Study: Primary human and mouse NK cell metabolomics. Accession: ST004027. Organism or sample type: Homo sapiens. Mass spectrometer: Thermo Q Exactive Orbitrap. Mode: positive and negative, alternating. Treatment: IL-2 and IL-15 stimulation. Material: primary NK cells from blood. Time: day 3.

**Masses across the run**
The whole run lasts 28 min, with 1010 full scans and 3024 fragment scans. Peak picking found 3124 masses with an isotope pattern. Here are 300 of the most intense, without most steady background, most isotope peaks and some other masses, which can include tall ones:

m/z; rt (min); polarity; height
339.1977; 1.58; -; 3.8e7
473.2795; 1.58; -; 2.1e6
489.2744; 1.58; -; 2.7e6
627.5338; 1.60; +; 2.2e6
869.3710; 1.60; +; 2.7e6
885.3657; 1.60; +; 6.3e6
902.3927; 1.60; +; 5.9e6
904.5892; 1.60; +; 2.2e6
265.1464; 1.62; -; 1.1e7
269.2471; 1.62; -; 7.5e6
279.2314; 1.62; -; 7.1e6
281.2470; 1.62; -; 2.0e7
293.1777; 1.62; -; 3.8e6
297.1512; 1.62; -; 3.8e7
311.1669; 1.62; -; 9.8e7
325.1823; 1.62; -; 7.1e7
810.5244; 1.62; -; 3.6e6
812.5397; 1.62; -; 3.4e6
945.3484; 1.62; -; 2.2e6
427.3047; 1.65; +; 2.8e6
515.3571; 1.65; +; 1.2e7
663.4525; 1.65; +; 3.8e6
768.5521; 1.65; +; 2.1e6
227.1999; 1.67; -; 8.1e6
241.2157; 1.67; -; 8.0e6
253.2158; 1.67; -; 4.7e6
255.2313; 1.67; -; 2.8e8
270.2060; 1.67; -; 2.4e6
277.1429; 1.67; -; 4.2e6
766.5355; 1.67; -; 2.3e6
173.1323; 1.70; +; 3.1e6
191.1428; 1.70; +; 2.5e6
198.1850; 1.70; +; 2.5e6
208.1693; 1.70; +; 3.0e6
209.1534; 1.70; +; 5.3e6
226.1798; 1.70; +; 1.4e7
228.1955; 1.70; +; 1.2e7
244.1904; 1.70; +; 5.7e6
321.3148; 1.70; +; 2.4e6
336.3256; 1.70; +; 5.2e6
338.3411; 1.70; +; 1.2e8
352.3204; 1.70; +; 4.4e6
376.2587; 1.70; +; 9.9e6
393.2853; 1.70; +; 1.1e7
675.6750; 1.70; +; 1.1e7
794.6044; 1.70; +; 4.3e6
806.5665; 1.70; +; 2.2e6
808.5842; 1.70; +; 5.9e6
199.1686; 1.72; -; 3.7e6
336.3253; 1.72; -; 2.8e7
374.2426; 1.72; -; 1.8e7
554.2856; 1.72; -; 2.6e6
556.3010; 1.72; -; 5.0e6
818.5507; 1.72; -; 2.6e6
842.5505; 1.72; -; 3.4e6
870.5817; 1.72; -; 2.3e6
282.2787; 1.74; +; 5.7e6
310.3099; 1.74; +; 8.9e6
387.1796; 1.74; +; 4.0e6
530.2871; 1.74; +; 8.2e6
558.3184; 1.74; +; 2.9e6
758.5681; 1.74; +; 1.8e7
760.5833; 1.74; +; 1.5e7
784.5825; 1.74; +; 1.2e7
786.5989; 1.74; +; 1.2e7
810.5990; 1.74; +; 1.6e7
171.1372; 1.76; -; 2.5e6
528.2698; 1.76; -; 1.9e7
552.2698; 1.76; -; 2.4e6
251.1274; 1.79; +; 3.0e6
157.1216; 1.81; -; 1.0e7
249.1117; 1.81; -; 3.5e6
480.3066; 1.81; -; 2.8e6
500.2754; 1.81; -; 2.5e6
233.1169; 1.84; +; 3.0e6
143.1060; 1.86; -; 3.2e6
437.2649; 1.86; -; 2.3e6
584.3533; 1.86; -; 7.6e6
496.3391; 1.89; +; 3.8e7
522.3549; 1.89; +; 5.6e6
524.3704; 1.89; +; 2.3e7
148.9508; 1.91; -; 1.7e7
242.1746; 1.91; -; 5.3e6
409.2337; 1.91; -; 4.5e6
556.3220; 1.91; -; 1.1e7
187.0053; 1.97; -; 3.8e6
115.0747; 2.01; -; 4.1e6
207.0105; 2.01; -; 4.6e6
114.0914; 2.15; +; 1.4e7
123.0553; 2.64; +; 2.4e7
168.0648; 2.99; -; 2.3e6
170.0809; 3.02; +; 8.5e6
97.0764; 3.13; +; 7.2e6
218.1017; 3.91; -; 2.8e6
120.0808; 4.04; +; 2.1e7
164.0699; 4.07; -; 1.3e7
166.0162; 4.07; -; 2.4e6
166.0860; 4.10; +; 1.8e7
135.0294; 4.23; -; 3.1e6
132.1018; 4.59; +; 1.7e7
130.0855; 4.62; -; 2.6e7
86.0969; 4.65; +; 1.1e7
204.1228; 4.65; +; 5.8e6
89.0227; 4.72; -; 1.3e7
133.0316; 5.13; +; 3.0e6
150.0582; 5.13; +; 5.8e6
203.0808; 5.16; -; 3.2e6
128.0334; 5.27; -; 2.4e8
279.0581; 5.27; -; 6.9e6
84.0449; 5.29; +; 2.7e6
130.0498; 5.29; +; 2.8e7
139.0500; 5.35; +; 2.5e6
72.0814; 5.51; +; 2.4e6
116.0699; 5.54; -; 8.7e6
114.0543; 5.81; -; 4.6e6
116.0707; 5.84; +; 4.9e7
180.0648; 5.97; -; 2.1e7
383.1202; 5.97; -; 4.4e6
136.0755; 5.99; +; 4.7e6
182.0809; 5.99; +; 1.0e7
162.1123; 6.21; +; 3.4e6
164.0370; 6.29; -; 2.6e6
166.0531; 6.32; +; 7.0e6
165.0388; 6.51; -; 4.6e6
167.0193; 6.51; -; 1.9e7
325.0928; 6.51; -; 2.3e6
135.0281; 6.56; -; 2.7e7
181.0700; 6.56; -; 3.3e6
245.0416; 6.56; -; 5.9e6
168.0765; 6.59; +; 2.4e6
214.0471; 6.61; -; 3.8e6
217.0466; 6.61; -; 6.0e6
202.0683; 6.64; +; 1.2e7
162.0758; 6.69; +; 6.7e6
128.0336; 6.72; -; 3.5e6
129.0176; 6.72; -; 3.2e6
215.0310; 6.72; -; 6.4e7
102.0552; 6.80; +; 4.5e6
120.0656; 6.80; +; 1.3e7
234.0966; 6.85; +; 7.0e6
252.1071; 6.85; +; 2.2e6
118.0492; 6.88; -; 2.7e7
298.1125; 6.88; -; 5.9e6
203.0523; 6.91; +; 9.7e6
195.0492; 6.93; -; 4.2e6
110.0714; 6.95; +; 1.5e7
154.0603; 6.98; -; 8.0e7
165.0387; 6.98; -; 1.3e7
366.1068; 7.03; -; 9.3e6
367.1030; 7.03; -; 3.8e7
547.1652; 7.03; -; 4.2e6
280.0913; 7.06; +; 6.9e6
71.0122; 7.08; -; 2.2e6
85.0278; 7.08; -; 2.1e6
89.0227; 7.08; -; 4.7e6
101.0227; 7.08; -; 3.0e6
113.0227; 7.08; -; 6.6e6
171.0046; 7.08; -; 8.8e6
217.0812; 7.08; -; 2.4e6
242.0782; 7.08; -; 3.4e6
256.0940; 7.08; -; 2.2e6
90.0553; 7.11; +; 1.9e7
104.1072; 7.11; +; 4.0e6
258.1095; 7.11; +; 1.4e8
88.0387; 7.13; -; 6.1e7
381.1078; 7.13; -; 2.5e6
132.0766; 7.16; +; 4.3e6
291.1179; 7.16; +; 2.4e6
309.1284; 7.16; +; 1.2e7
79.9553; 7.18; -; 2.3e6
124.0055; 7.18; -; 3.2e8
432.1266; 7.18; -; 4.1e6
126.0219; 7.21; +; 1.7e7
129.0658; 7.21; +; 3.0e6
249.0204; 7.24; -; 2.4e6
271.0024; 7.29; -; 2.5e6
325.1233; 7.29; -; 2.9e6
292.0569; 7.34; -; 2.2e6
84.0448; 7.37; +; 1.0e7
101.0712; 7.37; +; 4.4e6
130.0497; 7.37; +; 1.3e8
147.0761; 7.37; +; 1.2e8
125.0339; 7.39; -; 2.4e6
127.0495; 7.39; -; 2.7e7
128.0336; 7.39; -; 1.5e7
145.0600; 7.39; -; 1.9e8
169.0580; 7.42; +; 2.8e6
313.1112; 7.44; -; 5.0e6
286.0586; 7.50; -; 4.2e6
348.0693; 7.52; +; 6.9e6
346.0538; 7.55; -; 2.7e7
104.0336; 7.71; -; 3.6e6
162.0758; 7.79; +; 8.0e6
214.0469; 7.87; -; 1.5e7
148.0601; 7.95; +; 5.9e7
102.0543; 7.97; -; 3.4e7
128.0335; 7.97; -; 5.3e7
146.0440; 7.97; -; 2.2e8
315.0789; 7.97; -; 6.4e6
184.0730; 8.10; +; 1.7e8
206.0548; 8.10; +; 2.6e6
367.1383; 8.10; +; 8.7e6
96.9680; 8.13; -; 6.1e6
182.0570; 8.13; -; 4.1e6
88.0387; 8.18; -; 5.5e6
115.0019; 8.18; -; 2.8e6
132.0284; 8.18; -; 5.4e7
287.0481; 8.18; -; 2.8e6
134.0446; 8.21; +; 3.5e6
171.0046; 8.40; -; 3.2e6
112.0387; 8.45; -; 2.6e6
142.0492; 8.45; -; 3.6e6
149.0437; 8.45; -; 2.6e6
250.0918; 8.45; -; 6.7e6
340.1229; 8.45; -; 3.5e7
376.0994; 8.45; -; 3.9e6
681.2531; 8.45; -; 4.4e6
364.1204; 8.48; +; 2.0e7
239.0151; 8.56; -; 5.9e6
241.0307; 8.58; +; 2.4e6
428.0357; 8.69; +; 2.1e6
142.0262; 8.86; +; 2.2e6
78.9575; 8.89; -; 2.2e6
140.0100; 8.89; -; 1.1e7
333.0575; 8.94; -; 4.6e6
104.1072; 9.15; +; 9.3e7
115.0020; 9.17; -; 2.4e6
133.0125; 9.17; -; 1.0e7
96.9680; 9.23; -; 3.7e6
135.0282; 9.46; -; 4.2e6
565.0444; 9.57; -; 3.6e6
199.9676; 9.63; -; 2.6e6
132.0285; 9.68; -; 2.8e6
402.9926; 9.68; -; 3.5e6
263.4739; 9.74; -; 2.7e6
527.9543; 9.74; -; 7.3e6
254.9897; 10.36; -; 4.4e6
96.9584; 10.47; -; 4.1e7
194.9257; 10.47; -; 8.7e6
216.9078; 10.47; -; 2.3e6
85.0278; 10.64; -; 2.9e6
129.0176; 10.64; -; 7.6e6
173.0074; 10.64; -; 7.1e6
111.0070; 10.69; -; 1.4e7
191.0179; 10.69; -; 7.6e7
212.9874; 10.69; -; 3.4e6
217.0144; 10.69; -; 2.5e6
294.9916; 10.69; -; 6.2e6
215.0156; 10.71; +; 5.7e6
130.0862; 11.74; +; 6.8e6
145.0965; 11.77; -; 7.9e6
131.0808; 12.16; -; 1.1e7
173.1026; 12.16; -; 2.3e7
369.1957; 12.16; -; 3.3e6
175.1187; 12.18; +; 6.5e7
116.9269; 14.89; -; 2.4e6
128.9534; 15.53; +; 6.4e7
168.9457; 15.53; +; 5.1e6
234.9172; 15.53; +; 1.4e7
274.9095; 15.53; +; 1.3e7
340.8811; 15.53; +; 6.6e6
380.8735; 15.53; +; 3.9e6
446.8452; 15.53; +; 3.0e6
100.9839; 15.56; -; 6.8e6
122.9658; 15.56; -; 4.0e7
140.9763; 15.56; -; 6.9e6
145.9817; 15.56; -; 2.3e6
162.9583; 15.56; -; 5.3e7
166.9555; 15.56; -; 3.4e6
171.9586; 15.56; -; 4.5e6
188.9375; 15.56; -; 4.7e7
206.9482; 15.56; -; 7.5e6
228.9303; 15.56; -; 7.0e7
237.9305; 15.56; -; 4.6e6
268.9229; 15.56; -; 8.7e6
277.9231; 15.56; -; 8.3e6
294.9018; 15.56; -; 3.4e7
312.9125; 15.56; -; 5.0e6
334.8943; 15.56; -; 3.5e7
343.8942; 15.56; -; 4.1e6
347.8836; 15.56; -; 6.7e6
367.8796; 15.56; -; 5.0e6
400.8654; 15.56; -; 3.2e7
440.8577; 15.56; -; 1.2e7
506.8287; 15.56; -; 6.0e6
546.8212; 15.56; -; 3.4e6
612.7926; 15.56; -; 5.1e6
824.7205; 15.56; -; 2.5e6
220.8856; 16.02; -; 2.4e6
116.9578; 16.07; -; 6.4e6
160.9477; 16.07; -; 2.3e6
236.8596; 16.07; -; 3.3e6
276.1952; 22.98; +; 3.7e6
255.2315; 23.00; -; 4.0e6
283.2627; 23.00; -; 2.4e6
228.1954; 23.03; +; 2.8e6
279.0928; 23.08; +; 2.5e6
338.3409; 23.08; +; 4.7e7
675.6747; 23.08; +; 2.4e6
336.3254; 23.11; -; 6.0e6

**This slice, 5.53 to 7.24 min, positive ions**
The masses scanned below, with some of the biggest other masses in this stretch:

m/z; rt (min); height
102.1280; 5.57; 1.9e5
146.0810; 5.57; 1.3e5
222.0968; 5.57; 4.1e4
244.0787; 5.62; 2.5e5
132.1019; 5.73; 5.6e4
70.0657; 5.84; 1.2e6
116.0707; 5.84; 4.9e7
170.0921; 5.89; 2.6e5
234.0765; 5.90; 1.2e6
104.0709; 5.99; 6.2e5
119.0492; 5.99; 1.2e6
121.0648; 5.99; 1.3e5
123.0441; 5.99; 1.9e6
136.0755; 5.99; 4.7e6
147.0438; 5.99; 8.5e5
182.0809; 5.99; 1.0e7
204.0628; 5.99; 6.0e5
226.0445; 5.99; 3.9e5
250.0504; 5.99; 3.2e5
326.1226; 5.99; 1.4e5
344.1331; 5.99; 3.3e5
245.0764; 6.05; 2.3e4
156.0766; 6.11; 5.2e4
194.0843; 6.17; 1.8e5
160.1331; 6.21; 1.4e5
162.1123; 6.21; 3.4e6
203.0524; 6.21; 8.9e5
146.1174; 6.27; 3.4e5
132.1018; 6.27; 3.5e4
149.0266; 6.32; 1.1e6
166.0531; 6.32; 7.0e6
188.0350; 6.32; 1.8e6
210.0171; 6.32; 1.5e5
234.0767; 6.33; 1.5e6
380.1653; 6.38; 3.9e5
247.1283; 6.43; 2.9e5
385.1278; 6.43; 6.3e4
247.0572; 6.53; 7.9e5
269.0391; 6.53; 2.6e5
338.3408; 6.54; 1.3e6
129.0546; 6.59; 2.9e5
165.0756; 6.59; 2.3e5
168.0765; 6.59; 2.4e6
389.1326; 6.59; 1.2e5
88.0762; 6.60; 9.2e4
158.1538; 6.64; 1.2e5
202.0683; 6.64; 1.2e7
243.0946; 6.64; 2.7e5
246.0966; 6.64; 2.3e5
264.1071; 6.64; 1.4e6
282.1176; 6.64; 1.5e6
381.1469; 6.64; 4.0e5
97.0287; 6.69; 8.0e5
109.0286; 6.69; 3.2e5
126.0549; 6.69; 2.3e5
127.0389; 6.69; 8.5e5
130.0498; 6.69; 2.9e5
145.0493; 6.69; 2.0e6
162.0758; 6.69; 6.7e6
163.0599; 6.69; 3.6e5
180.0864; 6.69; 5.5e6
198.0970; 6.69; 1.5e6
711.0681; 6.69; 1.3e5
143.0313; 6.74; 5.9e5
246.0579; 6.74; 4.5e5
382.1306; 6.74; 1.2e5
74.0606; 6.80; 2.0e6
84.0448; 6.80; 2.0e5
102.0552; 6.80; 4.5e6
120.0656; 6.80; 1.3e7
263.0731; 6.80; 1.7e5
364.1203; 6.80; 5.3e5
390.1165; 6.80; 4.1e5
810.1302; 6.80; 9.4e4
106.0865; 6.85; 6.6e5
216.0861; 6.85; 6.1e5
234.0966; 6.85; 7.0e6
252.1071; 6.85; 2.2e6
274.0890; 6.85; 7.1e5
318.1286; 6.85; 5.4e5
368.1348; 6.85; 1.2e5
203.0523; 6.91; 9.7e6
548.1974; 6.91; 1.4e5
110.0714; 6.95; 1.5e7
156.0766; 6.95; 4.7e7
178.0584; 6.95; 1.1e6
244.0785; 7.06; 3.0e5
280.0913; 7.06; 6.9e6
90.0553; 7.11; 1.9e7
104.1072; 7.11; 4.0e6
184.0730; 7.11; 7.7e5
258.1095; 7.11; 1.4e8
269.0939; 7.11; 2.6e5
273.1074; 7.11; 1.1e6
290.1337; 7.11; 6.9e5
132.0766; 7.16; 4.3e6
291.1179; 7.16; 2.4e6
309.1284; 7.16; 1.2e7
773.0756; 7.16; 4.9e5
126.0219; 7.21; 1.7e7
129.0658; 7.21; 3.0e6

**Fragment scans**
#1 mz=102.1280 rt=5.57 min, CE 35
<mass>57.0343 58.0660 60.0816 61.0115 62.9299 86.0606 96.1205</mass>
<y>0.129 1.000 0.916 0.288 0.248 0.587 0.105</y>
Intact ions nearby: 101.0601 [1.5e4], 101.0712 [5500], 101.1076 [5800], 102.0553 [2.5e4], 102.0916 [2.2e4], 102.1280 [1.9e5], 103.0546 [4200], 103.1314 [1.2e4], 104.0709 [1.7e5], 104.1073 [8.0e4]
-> Ion formula C6H16N+; adduct and structure open.

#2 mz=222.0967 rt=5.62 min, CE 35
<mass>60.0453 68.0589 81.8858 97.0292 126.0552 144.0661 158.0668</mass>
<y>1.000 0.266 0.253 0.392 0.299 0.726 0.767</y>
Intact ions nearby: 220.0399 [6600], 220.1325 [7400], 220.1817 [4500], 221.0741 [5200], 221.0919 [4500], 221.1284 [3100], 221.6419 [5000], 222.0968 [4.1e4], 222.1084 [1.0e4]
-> Ion formula probably C8H16NO6+.
Possible structures for C8H15NO6 [M+H]+ (probability):
N-Acetyl-glucopyranosylamine, CC(=O)NC1OC(CO)C(O)C(O)C1O (16%)
N-Acetyl-D-Mannosamine, CC(=O)NC(C=O)C(O)C(O)C(O)CO (7%)
N-acetylglucosamine, CC(=O)NC1C(O)OC(CO)C(O)C1O (4%)
other (73%)

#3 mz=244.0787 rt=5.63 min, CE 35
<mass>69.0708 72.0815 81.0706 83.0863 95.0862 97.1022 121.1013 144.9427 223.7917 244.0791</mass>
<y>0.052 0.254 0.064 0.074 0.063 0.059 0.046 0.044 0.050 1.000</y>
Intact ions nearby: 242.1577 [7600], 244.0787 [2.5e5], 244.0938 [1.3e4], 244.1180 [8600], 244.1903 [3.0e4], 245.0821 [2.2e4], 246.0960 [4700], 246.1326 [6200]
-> Ion formula probably C8H15NNaO6+. Another ion of the same compound would help confirm this.

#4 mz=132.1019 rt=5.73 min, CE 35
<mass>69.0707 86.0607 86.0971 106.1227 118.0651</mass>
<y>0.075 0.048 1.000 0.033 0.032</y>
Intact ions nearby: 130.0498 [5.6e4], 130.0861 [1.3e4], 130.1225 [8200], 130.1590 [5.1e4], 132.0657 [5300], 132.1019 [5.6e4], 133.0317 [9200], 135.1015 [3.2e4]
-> Ion C6H14NO2+, likely [M+H]+ of C6H13NO2; structure open. Class: Carboxylic acids and derivatives.
Possible structures for C6H13NO2 [M+H]+ (probability):
Leucine, CC(C)CC(N)C(=O)O (32%)
Norleucine, CCCCC(N)C(=O)O (7%)
Isoleucine, CCC(C)C(N)C(=O)O (4%)
other (57%)

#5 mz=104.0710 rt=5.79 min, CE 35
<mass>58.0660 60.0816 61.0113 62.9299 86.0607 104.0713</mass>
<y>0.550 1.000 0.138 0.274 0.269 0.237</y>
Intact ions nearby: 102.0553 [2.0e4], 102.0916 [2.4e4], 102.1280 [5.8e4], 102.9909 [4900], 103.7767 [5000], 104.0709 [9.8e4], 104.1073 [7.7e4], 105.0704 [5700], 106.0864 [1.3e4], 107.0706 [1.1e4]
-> Ion formula C4H10NO2+; adduct and structure open.
Possible structures (probability):
gamma-Butyrolactone, O=C1CCCO1 as [M+NH4]+ (27%)
4-(aminomethyl)oxetan-2-ol, NCC1CC(O)O1 as [M+H]+ (5%)
2-(methylamino)prop-2-ene-1,1-diol, C=C(NC)C(O)O as [M+H]+ (3%)
other (65%)

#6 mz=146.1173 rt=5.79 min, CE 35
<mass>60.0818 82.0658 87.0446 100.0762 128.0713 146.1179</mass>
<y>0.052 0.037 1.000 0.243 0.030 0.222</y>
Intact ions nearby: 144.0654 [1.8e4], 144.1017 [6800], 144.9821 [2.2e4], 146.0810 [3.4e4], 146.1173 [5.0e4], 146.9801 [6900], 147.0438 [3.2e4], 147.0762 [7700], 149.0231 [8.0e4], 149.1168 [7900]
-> Ion formula C7H16NO2+; adduct and structure open.
Possible structures for C7H16NO2 [M]+ (probability):
Acetylcholine, CC(=O)OCC[N+](C)(C)C (41%)
Deoxycarnitine, C[N+](C)(C)CCCC(=O)O (13%)
other (46%)

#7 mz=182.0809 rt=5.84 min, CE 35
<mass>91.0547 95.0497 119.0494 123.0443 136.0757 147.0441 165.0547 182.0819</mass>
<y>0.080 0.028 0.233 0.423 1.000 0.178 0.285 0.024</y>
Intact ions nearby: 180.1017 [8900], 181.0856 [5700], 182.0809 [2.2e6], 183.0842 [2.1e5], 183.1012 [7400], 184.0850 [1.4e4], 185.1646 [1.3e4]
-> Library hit: Tyrosine; C9H11NO3; [M+H]+; NC(Cc1ccc(O)cc1)C(=O)O. Isomers are not excluded.

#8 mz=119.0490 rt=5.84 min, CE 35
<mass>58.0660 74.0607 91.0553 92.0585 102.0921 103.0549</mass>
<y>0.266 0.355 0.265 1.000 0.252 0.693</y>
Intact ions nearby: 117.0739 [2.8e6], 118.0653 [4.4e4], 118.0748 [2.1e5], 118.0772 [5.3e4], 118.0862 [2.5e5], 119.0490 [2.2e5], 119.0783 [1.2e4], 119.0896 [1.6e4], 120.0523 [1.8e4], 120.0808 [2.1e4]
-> Comes out with scan 7, whose fragments include this mass, so it may be a piece formed before the scan. Going by this scan only: Ion formula probably C8H7O+. May be an in-source fragment. Some main peaks are unassigned, so the spectrum may be mixed.

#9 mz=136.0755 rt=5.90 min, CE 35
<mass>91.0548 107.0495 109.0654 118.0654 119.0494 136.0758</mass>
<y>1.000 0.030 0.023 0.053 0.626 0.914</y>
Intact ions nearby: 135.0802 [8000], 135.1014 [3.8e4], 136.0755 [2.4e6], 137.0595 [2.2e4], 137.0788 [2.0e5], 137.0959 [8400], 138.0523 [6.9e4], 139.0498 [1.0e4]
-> Comes out with scan 7, whose fragments include this mass, so it may be a piece formed before the scan. From this scan alone: Ion formula C8H10NO+; adduct and structure open. May be an in-source fragment.

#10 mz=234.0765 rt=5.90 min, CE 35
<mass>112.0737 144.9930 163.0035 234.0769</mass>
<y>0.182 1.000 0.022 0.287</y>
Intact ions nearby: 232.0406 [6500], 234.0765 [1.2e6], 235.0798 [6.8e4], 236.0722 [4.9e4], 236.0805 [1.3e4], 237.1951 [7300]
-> Ion C7H17NNaO4S+, likely [M+Na]+ of C7H17NO4S; structure open. Class: Organic sulfonic acids and derivatives.
Possible structures for C7H17NO4S [M+Na]+ (probability):
C[N+](C)(CCO)CCCS(=O)(=O)[O-] (33%)
other (67%)

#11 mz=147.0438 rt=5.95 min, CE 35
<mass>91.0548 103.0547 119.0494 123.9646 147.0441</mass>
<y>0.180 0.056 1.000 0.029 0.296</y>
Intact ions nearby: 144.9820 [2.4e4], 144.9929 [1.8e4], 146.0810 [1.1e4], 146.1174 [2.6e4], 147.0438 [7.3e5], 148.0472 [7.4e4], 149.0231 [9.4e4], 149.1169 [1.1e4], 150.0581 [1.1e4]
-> Comes out with scan 7, whose fragments include this mass, so it may be a piece broken off in the ion source. Without that clue: Ion formula C9H7O2+; adduct and structure open.

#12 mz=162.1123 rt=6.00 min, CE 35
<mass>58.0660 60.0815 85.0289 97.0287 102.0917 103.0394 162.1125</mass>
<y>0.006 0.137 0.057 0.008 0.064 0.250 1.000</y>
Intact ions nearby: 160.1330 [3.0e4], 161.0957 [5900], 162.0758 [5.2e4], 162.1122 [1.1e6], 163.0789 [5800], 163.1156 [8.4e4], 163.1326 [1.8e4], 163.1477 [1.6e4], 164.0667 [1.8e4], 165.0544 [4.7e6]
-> Ion formula C7H16NO3+; adduct and structure open.

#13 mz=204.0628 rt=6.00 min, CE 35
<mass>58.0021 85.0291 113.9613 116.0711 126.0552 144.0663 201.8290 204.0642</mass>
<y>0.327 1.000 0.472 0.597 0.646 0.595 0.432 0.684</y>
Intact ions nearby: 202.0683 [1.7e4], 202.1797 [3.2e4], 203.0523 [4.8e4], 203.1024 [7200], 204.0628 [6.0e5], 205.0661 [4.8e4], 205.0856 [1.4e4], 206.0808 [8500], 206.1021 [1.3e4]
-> Appears at about the same time as scan 7, and together they fit one molecule, C9H11NO3, as [M+H]+ there and [M+Na]+ here. So this ion is probably C9H11NNaO3+.

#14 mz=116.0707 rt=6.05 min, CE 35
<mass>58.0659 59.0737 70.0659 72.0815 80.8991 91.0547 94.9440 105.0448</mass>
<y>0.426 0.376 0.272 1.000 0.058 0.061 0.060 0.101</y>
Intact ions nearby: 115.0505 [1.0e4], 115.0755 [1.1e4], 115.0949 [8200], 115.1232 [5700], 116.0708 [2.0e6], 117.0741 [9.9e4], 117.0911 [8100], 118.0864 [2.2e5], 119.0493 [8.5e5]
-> Ion formula C5H10NO2+; adduct and structure open. May be an in-source fragment.

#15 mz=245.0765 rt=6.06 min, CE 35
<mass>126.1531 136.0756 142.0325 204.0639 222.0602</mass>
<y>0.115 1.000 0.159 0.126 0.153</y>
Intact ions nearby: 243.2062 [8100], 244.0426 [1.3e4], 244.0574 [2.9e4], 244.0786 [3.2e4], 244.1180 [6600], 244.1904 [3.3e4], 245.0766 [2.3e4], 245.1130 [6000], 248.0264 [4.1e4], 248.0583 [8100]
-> Tentative formulas, best first: C10H17N2OS2+ 0.47; C9H13N2O6+ 0.23.

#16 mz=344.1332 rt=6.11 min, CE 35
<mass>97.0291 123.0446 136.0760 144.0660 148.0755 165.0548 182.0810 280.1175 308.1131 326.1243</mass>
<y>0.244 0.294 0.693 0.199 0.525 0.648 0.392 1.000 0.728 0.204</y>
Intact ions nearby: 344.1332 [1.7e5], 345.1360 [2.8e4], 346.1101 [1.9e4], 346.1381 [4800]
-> Ion C15H22NO8+, likely [M+H]+ of C15H21NO8; structure open. Class: Carboxylic acids and derivatives.
Possible structures for C15H21NO8 [M+H]+ (probability):
N-(1-deoxy-fructopyranos-1-yl)-tyrosine betaine, O=C(O)C(Cc1ccc(O)cc1)NCC1(O)OCC(O)C(O)C1O (18%)
N-Fructosyl tyrosine, O=C(O)C(Cc1ccc(O)cc1)NCC1(O)OC(CO)C(O)C1O (17%)
O=C(O)C(Cc1ccc(O)cc1)NCC(=O)C(O)C(O)C(O)CO (3%)
other (62%)

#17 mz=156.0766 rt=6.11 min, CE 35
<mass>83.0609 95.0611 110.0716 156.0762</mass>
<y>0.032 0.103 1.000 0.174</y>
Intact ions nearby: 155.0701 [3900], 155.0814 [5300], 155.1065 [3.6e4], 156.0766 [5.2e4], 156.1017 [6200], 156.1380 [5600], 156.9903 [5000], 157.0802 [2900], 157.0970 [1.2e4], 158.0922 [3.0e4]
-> [M+H]+ of C6H9N3O2; probably histidine, NC(Cc1c[nH]cn1)C(=O)O or a near isomer. Class: Carboxylic acids and derivatives.
Possible structures for C6H9N3O2 [M+H]+ (probability):
histidine, NC(Cc1c[nH]cn1)C(=O)O (45%)
other (55%)

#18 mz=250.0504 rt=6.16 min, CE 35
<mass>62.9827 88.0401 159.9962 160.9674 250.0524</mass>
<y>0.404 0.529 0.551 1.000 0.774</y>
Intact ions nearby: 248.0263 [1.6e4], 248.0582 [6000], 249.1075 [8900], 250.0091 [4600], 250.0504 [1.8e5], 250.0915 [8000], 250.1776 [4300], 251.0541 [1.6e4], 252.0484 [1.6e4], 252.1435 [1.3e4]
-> Ion formula probably C7H17KNO4S+. Another ion of the same compound would help confirm this.

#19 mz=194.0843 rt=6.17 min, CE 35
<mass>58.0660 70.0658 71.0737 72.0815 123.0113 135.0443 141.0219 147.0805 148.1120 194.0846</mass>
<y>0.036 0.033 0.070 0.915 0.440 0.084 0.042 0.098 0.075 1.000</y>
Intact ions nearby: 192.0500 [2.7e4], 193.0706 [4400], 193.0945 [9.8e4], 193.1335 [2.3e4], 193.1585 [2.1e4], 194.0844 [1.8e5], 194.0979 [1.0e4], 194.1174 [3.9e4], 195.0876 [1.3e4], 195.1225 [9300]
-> Tentatively 3-[2-hydroxypropyl(methyl)amino]propane-1-sulfonic acid, CC(O)CN(C)CCCS(=O)(=O)O or a related isomer (C7H17NO4S, [M+H-H2O]+).
Possible structures for C7H17NO4S [M+H-H2O]+ (probability):
3-[2-hydroxypropyl(methyl)amino]propane-1-sulfonic acid, CC(O)CN(C)CCCS(=O)(=O)O (27%)
C[N+](C)(CCO)CCCS(=O)(=O)[O-] (3%)
other (70%)

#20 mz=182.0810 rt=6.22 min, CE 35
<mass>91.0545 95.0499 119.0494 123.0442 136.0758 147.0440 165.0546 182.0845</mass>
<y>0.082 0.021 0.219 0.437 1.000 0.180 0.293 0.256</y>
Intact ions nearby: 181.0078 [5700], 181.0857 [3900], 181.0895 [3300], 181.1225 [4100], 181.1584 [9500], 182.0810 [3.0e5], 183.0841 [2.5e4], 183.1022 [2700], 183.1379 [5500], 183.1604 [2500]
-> C9H11NO3, seen as [M+H]+. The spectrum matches Tyrosine, C(c1ccc(O)cc1)C(N)C(=O)O (MSI level 2). Belongs to Organic acids and derivatives > Carboxylic acids and derivatives.

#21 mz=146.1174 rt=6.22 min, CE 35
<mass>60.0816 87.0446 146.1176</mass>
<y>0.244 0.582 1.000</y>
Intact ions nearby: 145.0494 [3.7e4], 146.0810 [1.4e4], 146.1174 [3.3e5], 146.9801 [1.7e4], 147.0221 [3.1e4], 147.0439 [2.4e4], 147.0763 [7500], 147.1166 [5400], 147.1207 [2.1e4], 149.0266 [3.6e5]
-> Ion C7H16NO2+, likely [M]+ of C7H16NO2; structure open.
Possible structures for C7H16NO2 [M]+ (probability):
Deoxycarnitine, C[N+](C)(C)CCCC(=O)O (31%)
Acetylcholine, CC(=O)OCC[N+](C)(C)C (10%)
other (59%)

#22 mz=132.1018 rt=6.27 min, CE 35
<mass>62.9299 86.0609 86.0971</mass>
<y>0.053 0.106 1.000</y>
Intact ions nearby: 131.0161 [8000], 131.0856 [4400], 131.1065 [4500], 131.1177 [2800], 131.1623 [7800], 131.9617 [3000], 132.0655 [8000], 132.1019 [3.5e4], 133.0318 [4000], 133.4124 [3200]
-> Ion C6H14NO2+, likely [M+H]+ of C6H13NO2; structure open. Class: Carboxylic acids and derivatives.
Possible structures for C6H13NO2 [M+H]+ (probability):
Isoleucine, CCC(C)C(N)C(=O)O (27%)
Leucine, CC(C)CC(N)C(=O)O (6%)
other (67%)

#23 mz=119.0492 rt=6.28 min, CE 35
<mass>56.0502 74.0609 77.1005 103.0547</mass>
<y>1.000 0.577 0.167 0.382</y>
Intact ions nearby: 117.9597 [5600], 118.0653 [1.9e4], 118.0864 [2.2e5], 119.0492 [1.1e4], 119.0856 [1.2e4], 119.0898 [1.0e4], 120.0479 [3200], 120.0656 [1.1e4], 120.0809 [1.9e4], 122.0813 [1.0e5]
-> This mass peaks at the same time as that of scan 7, whose fragments include this mass, so it may be a piece broken off in the ion source. Without that clue: Ion formula probably C8H7O+. May be an in-source fragment. Some main peaks are unassigned, so the spectrum may be mixed. The spectrum may be mixed.

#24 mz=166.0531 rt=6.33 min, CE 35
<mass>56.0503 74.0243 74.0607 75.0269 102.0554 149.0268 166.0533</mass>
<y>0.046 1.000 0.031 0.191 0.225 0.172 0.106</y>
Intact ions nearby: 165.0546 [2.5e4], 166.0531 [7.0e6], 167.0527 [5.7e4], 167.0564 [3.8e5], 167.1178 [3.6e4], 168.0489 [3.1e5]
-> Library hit: Methionine sulfoxide; C5H11NO3S; [M+H]+; O=C(O)C(N)CCS(C)=O. Isomers are not excluded. (Organic acids and derivatives > Carboxylic acids and derivatives)

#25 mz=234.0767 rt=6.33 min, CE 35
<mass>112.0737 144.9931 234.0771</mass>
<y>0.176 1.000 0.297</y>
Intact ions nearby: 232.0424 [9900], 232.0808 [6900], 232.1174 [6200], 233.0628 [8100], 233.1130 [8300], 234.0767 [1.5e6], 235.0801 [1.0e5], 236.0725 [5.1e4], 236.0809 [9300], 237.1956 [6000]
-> Ion C7H17NNaO4S+, likely [M+Na]+ of C7H17NO4S; structure open. Class: Organic sulfonic acids and derivatives.
Possible structures for C7H17NO4S [M+Na]+ (probability):
C[N+](C)(CCO)CCCS(=O)(=O)[O-] (33%)
other (67%)

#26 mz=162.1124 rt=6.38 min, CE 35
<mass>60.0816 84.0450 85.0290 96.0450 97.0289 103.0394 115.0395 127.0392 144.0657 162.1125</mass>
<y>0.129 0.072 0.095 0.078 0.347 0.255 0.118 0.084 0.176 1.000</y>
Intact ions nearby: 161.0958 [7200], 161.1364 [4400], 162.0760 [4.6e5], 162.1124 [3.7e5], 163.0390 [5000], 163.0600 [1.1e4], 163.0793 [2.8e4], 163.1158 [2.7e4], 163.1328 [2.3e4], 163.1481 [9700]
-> Ion formula C7H16NO3+; adduct and structure open. The spectrum may be mixed.

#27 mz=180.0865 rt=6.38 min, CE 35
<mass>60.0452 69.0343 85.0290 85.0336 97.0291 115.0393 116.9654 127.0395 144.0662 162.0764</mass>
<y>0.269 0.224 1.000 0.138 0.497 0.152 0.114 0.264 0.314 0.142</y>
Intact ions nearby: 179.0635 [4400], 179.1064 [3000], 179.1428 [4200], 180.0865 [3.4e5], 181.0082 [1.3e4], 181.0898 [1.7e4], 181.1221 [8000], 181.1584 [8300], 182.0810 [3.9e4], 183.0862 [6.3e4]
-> Ion C6H14NO5+, likely [M+H]+ of C6H13NO5; structure open. Class: Organooxygen compounds.
Possible structures for C6H13NO5 [M+H]+ (probability):
2-amino-6-(hydroxymethyl)oxane-3,4,5-triol, NC1OC(CO)C(O)C(O)C1O (50%)
2-amino-5-[(1R)-1,2-dihydroxyethyl]oxolane-3,4-diol, NC1OC(C(O)CO)C(O)C1O (6%)
6-(aminomethyl)oxane-2,3,4,5-tetrol, NCC1OC(O)C(O)C(O)C1O (6%)
3-amino-3-deoxy-glucopyranose, NC1C(O)C(O)OC(CO)C1O (3%)
other (35%)

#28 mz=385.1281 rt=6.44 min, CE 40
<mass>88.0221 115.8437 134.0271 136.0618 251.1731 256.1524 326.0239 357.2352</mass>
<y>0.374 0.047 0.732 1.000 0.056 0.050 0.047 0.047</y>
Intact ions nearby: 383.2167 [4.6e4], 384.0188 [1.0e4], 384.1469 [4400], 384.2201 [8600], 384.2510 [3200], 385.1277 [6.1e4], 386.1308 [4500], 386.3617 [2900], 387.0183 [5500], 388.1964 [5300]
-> C14H20N6O5S, seen as [M+H]+; assigned to S-adenosylhomocysteine, Nc1ncnc2c1ncn2C1OC(CSCCC(N)C(=O)O)C(O)C1O. Class: 5'-deoxyribonucleosides.
Possible structures for C14H20N6O5S [M+H]+ (probability):
S-adenosylhomocysteine, Nc1ncnc2c1ncn2C1OC(CSCCC(N)C(=O)O)C(O)C1O (90%)
other (10%)

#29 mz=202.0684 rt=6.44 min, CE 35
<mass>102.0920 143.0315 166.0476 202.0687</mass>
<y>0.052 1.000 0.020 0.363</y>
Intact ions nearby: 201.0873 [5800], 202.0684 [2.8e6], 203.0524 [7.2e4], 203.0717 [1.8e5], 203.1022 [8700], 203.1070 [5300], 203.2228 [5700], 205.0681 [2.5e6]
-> Elutes with scan 27, and together they fit one molecule, C6H13NO5, as [M+H]+ there and [M+Na]+ here. So this ion is probably C6H13NNaO5+.
Possible structures for C6H13NO5 [M+Na]+ (probability):
Glucosamine, NC1C(O)OC(CO)C(O)C1O (11%)
other (89%)

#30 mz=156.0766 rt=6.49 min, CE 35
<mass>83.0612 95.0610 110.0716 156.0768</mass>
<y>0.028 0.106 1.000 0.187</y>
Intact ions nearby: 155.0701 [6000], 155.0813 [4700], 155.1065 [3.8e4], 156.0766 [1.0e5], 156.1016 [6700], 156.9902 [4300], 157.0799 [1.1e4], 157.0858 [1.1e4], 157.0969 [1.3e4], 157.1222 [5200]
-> [M+H]+ of C6H9N3O2; probably histidine, NC(Cc1c[nH]cn1)C(=O)O or a near isomer. Class: Carboxylic acids and derivatives.
Possible structures for C6H9N3O2 [M+H]+ (probability):
histidine, NC(Cc1c[nH]cn1)C(=O)O (45%)
other (55%)

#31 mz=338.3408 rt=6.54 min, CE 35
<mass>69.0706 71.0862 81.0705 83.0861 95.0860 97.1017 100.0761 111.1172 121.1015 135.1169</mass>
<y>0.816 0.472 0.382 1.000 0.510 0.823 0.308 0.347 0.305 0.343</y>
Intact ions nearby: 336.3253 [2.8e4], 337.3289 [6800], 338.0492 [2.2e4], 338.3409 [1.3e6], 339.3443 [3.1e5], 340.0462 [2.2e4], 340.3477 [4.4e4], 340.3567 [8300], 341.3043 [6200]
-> Ion C22H44NO+, likely [M+H]+ of C22H43NO; structure open.

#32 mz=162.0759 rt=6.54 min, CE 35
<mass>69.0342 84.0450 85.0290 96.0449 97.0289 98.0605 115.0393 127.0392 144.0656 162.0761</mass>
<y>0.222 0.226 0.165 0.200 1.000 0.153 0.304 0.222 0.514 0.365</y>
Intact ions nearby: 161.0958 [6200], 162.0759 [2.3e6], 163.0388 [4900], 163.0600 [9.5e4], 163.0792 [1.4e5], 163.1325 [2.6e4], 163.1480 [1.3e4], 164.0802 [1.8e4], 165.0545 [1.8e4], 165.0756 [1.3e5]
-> Appears at about the same time as scan 27, and the two masses fit one molecule, C6H13NO5, as [M+H]+ there and [M+H-H2O]+ here. So this ion is probably C6H12NO4+.

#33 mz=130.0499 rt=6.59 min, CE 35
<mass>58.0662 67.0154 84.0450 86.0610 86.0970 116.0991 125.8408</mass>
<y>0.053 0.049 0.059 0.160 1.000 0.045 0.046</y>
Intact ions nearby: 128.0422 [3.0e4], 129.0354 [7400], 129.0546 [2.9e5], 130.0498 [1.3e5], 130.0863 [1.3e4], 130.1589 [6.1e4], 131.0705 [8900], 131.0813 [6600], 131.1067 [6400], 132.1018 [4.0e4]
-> Ion formula probably C5H8NO3+. Some main peaks are unassigned, so the spectrum may be mixed.

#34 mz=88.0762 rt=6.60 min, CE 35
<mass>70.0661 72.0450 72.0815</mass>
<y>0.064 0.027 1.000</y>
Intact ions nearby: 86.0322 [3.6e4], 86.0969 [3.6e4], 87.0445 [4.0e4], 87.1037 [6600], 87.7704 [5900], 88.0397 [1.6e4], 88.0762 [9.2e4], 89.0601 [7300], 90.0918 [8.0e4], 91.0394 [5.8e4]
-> Ion formula C4H10NO+; adduct and structure open. A better scan would help confirm this.

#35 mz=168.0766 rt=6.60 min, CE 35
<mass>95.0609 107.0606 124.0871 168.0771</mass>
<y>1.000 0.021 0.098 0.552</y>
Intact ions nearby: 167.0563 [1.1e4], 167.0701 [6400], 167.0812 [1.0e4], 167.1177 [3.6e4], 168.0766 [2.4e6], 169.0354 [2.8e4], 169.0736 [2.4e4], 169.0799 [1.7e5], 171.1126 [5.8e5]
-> Likely Spinacine, O=C(O)C1Cc2[nH]cnc2CN1 (C7H9N3O2, [M+H]+). Class: Carboxylic acids and derivatives.
Possible structures for C7H9N3O2 [M+H]+ (probability):
Spinacine, O=C(O)C1Cc2[nH]cnc2CN1 (86%)
other (14%)

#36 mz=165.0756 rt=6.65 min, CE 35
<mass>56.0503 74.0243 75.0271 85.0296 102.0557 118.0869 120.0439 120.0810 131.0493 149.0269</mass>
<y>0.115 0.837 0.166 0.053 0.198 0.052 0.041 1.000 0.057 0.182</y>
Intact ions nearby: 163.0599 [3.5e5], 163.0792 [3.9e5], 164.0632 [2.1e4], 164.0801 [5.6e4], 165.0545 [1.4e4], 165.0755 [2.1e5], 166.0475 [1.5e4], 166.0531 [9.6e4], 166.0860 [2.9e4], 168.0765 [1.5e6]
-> Small ions: 102.0557 C4H8NO2+, 56.0503 C3H6N+.

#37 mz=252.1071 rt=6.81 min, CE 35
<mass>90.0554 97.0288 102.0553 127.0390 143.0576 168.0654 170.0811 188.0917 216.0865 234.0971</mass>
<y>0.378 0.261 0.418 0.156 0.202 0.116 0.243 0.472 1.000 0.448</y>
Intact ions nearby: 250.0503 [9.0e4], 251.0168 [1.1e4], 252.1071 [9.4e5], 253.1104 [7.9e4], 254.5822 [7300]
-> Ion C9H18NO7+, likely [M+H]+ of C9H17NO7; structure open. Class: Carboxylic acids and derivatives.
Possible structures for C9H17NO7 [M+H]+ (probability):
N-(1-Deoxy-1-fructosyl)alanine, CC(NCC1(O)OC(CO)C(O)C1O)C(=O)O (17%)
N-(1-deoxy-fructopyranos-1-yl)-alanine betaine, CC(NCC1(O)OCC(O)C(O)C1O)C(=O)O (11%)
CC(NCC(=O)C(O)C(O)C(O)CO)C(=O)O (6%)
CC(NC(C=O)C(O)C(O)C(O)CO)C(=O)O (4%)
CC(NC1(CO)OCC(O)C(O)C1O)C(=O)O (4%)
other (58%)

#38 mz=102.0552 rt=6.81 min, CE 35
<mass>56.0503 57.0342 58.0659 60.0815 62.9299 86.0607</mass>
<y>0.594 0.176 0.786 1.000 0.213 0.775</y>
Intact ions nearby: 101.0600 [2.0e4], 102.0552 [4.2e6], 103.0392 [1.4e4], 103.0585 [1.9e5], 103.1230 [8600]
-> Ion formula probably C4H8NO2+.

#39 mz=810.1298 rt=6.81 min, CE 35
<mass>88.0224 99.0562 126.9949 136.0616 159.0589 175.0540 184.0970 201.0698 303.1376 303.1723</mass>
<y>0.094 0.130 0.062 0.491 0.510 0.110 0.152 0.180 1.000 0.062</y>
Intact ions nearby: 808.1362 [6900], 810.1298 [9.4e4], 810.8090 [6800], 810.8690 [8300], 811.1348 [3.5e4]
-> Likely Acetyl-CoA, CC(=O)SCCNC(=O)CCNC(=O)C(O)C(C)(C)COP(=O)(O)OP(=O)(O)OCC1OC(n2cnc3c(N)ncnc32)C(O)C1OP(=O)(O)O (C23H38N7O17P3S, [M+H]+). Class: Fatty Acyls.
Possible structures for C23H38N7O17P3S [M+H]+ (probability):
Acetyl-CoA, CC(=O)SCCNC(=O)CCNC(=O)C(O)C(C)(C)COP(=O)(O)OP(=O)(O)OCC1OC(n2cnc3c(N)ncnc32)C(O)C1OP(=O)(O)O (81%)
other (19%)

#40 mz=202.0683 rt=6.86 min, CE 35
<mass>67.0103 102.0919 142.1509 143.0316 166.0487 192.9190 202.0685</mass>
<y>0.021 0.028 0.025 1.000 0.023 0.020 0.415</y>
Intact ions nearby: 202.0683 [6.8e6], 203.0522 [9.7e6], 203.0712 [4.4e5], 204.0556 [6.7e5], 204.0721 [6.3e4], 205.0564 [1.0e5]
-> This mass peaks at the same time as that of scan 27, and together they fit one molecule, C6H13NO5, as [M+H]+ there and [M+Na]+ here. So this ion is probably C6H13NNaO5+.

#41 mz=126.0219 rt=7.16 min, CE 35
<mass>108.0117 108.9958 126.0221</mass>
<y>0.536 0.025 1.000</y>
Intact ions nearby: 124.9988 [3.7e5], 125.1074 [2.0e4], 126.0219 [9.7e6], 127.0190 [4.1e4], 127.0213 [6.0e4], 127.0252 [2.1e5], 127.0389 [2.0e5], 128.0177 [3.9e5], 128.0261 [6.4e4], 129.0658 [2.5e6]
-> C2H7NO3S, seen as [M+H]+; assigned to Taurine, NCCS(=O)(=O)O. Class: Organic sulfonic acids and derivatives.
Possible structures for C2H7NO3S [M+H]+ (probability):
Taurine, NCCS(=O)(=O)O (93%)
other (7%)

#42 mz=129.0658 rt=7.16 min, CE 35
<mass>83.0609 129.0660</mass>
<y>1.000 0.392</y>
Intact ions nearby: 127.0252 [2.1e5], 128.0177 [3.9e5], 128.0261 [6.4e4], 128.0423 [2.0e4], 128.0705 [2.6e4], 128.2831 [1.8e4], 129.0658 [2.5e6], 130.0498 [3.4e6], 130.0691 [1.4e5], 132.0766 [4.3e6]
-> Tentatively Glutamine, NC(=O)CCC(N)C(=O)O (C5H10N2O3, [M+H-H2O]+). Another ion of the same compound would help confirm this.

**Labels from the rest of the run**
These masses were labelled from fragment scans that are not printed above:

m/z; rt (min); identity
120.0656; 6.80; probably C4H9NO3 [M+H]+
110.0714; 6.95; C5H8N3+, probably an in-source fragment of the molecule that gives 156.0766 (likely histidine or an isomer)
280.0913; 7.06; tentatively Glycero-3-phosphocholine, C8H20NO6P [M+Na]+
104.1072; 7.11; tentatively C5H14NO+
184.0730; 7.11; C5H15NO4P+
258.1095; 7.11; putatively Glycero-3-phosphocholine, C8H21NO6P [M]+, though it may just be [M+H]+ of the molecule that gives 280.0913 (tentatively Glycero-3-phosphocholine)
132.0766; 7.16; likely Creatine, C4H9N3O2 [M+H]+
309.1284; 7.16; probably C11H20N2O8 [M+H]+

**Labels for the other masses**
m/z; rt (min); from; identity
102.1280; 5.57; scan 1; C6H16N+
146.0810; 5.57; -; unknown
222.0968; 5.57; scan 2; tentatively C8H16NO6+
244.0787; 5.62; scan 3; tentatively C8H15NNaO6+
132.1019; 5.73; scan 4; probably C6H13NO2 [M+H]+
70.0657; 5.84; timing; probably an in-source fragment of the molecule that gives 116.0707 (C5H10NO2+)
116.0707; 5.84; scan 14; C5H10NO2+
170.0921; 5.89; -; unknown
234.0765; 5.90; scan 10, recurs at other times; probably C7H17NO4S [M+Na]+ (perhaps background, or a peak's tail)
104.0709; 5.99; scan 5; C4H10NO2+
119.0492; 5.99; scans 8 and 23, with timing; C8H7O+, probably an in-source fragment of the molecule that gives 182.0809 (putatively Tyrosine)
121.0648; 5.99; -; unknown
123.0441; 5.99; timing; probably an in-source fragment of the molecule that gives 182.0809 (putatively Tyrosine)
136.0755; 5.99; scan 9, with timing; C8H10NO+, probably an in-source fragment of the molecule that gives 182.0809 (putatively Tyrosine)
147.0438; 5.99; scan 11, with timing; C9H7O2+, probably an in-source fragment of the molecule that gives 182.0809 (putatively Tyrosine)
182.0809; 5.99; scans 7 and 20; putatively Tyrosine, C9H11NO3 [M+H]+
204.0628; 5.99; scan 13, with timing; probably [M+Na]+ of the molecule that gives 182.0809 (putatively Tyrosine)
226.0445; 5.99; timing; probably [M+2Na-H]+ of the molecule that gives 182.0809 (putatively Tyrosine)
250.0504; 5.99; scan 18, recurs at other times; tentatively C7H17KNO4S+ (perhaps background, or a peak's tail)
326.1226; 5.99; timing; probably [M+H-H2O]+ of the molecule that gives 344.1331 (C15H21NO8)
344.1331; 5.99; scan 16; probably C15H21NO8 [M+H]+
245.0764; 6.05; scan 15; unknown
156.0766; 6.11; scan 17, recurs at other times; likely histidine or an isomer, C6H9N3O2 [M+H]+ (perhaps background, or a peak's tail)
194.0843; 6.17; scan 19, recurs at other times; tentatively 3-[2-hydroxypropyl(methyl)amino]propane-1-sulfonic acid or an isomer, C7H17NO4S [M+H-H2O]+, usually a lab contaminant (perhaps background, or a peak's tail)
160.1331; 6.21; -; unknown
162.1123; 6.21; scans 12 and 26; C7H16NO3+
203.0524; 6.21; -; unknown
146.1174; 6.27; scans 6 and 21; probably C7H16NO2 [M]+
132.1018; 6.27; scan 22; probably C6H13NO2 [M+H]+
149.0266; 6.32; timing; probably [M+H-NH3]+ of the molecule that gives 166.0531 (putatively Methionine sulfoxide)
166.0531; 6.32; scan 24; putatively Methionine sulfoxide, C5H11NO3S [M+H]+
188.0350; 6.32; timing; probably [M+Na]+ of the molecule that gives 166.0531 (putatively Methionine sulfoxide)
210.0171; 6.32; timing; probably [M+2Na-H]+ of the molecule that gives 166.0531 (putatively Methionine sulfoxide)
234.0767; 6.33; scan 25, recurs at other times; probably C7H17NO4S [M+Na]+ (perhaps background, or a peak's tail)
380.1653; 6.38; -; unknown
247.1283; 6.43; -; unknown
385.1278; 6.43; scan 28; S-adenosylhomocysteine, C14H20N6O5S [M+H]+
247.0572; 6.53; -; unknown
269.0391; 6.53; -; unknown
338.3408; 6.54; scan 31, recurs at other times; probably C22H43NO [M+H]+ (perhaps background, or a peak's tail)
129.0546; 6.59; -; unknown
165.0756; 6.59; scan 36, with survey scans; probably an isotope peak of 162.0758
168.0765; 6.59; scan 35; likely Spinacine, C7H9N3O2 [M+H]+
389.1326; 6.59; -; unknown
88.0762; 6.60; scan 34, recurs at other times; probably C4H10NO+ (perhaps background, or a peak's tail)
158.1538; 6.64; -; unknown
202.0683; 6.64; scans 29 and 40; probably C6H13NO5 [M+Na]+
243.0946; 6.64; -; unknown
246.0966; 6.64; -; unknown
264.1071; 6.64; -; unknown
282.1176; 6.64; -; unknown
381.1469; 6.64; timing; probably [2M+Na]+ of the molecule that gives 202.0683 (C6H13NO5)
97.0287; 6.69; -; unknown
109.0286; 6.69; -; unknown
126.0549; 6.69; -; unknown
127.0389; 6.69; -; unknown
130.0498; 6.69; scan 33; tentatively C5H8NO3+ (the spectrum may be mixed)
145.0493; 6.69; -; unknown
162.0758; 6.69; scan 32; C6H12NO4+
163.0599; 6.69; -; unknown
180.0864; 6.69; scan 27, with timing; probably [M+H]+ of the molecule that gives 202.0683 (C6H13NO5)
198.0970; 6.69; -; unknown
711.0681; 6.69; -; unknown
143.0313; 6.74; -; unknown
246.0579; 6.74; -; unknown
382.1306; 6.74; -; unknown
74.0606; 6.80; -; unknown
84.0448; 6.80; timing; probably [M+H-2H2O]+ of the molecule that gives 120.0656 (C4H9NO3)
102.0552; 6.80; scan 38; tentatively C4H8NO2+
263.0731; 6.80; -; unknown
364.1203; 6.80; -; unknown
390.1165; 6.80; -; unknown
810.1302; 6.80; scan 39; likely Acetyl-CoA, C23H38N7O17P3S [M+H]+
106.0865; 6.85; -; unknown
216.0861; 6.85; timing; probably [M+H-2H2O]+ of the molecule that gives 252.1071 (C9H17NO7)
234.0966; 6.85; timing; probably [M+H-H2O]+ of the molecule that gives 252.1071 (C9H17NO7)
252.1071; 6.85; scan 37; probably C9H17NO7 [M+H]+
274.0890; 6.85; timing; probably [M+Na]+ of the molecule that gives 252.1071 (C9H17NO7)
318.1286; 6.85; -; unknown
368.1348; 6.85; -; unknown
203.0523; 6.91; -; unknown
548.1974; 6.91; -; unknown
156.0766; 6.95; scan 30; likely histidine or an isomer, C6H9N3O2 [M+H]+
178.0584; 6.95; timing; probably [M+Na]+ of the molecule that gives 156.0766 (likely histidine or an isomer)
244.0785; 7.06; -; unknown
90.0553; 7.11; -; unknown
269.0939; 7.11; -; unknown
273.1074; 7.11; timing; probably [M+H-2H2O]+ of the molecule that gives 309.1284 (C11H20N2O8)
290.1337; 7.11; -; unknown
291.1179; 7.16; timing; probably [M+H-H2O]+ of the molecule that gives 309.1284 (C11H20N2O8)
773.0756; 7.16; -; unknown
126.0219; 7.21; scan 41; Taurine, C2H7NO3S [M+H]+
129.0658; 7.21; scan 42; tentatively Glutamine, C5H10N2O3 [M+H-H2O]+

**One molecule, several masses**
- At 5.99 min, 7 masses probably come from one molecule, putatively Tyrosine (C9H11NO3): 182.0809 [M+H]+, 204.0628 [M+Na]+, 226.0445 [M+2Na-H]+, 119.0492 fragment, 123.0441 fragment, 136.0755 fragment and 147.0438 fragment.
- At 5.99 min, 2 masses probably come from one molecule, C15H21NO8: 344.1331 [M+H]+ and 326.1226 [M+H-H2O]+.
- At 6.32 min, 4 masses probably come from one molecule, putatively Methionine sulfoxide (C5H11NO3S): 166.0531 [M+H]+, 188.0350 [M+Na]+, 210.0171 [M+2Na-H]+ and 149.0266 [M+H-NH3]+.
- At 6.64 min, 3 masses probably come from one molecule, C6H13NO5: 202.0683 [M+Na]+, 180.0864 [M+H]+ and 381.1469 [2M+Na]+.
- At 6.80 min, 2 masses probably come from one molecule, C4H9NO3: 120.0656 [M+H]+ and 84.0448 [M+H-2H2O]+.
- At 6.85 min, 4 masses probably come from one molecule, C9H17NO7: 252.1071 [M+H]+, 274.0890 [M+Na]+, 234.0966 [M+H-H2O]+ and 216.0861 [M+H-2H2O]+.
- At 6.95 min, 3 masses probably come from one molecule, likely histidine or an isomer (C6H9N3O2): 156.0766 [M+H]+, 178.0584 [M+Na]+ and 110.0714 fragment.
- At 7.16 min, 3 masses probably come from one molecule, C11H20N2O8: 309.1284 [M+H]+, 291.1179 [M+H-H2O]+ and 273.1074 [M+H-2H2O]+.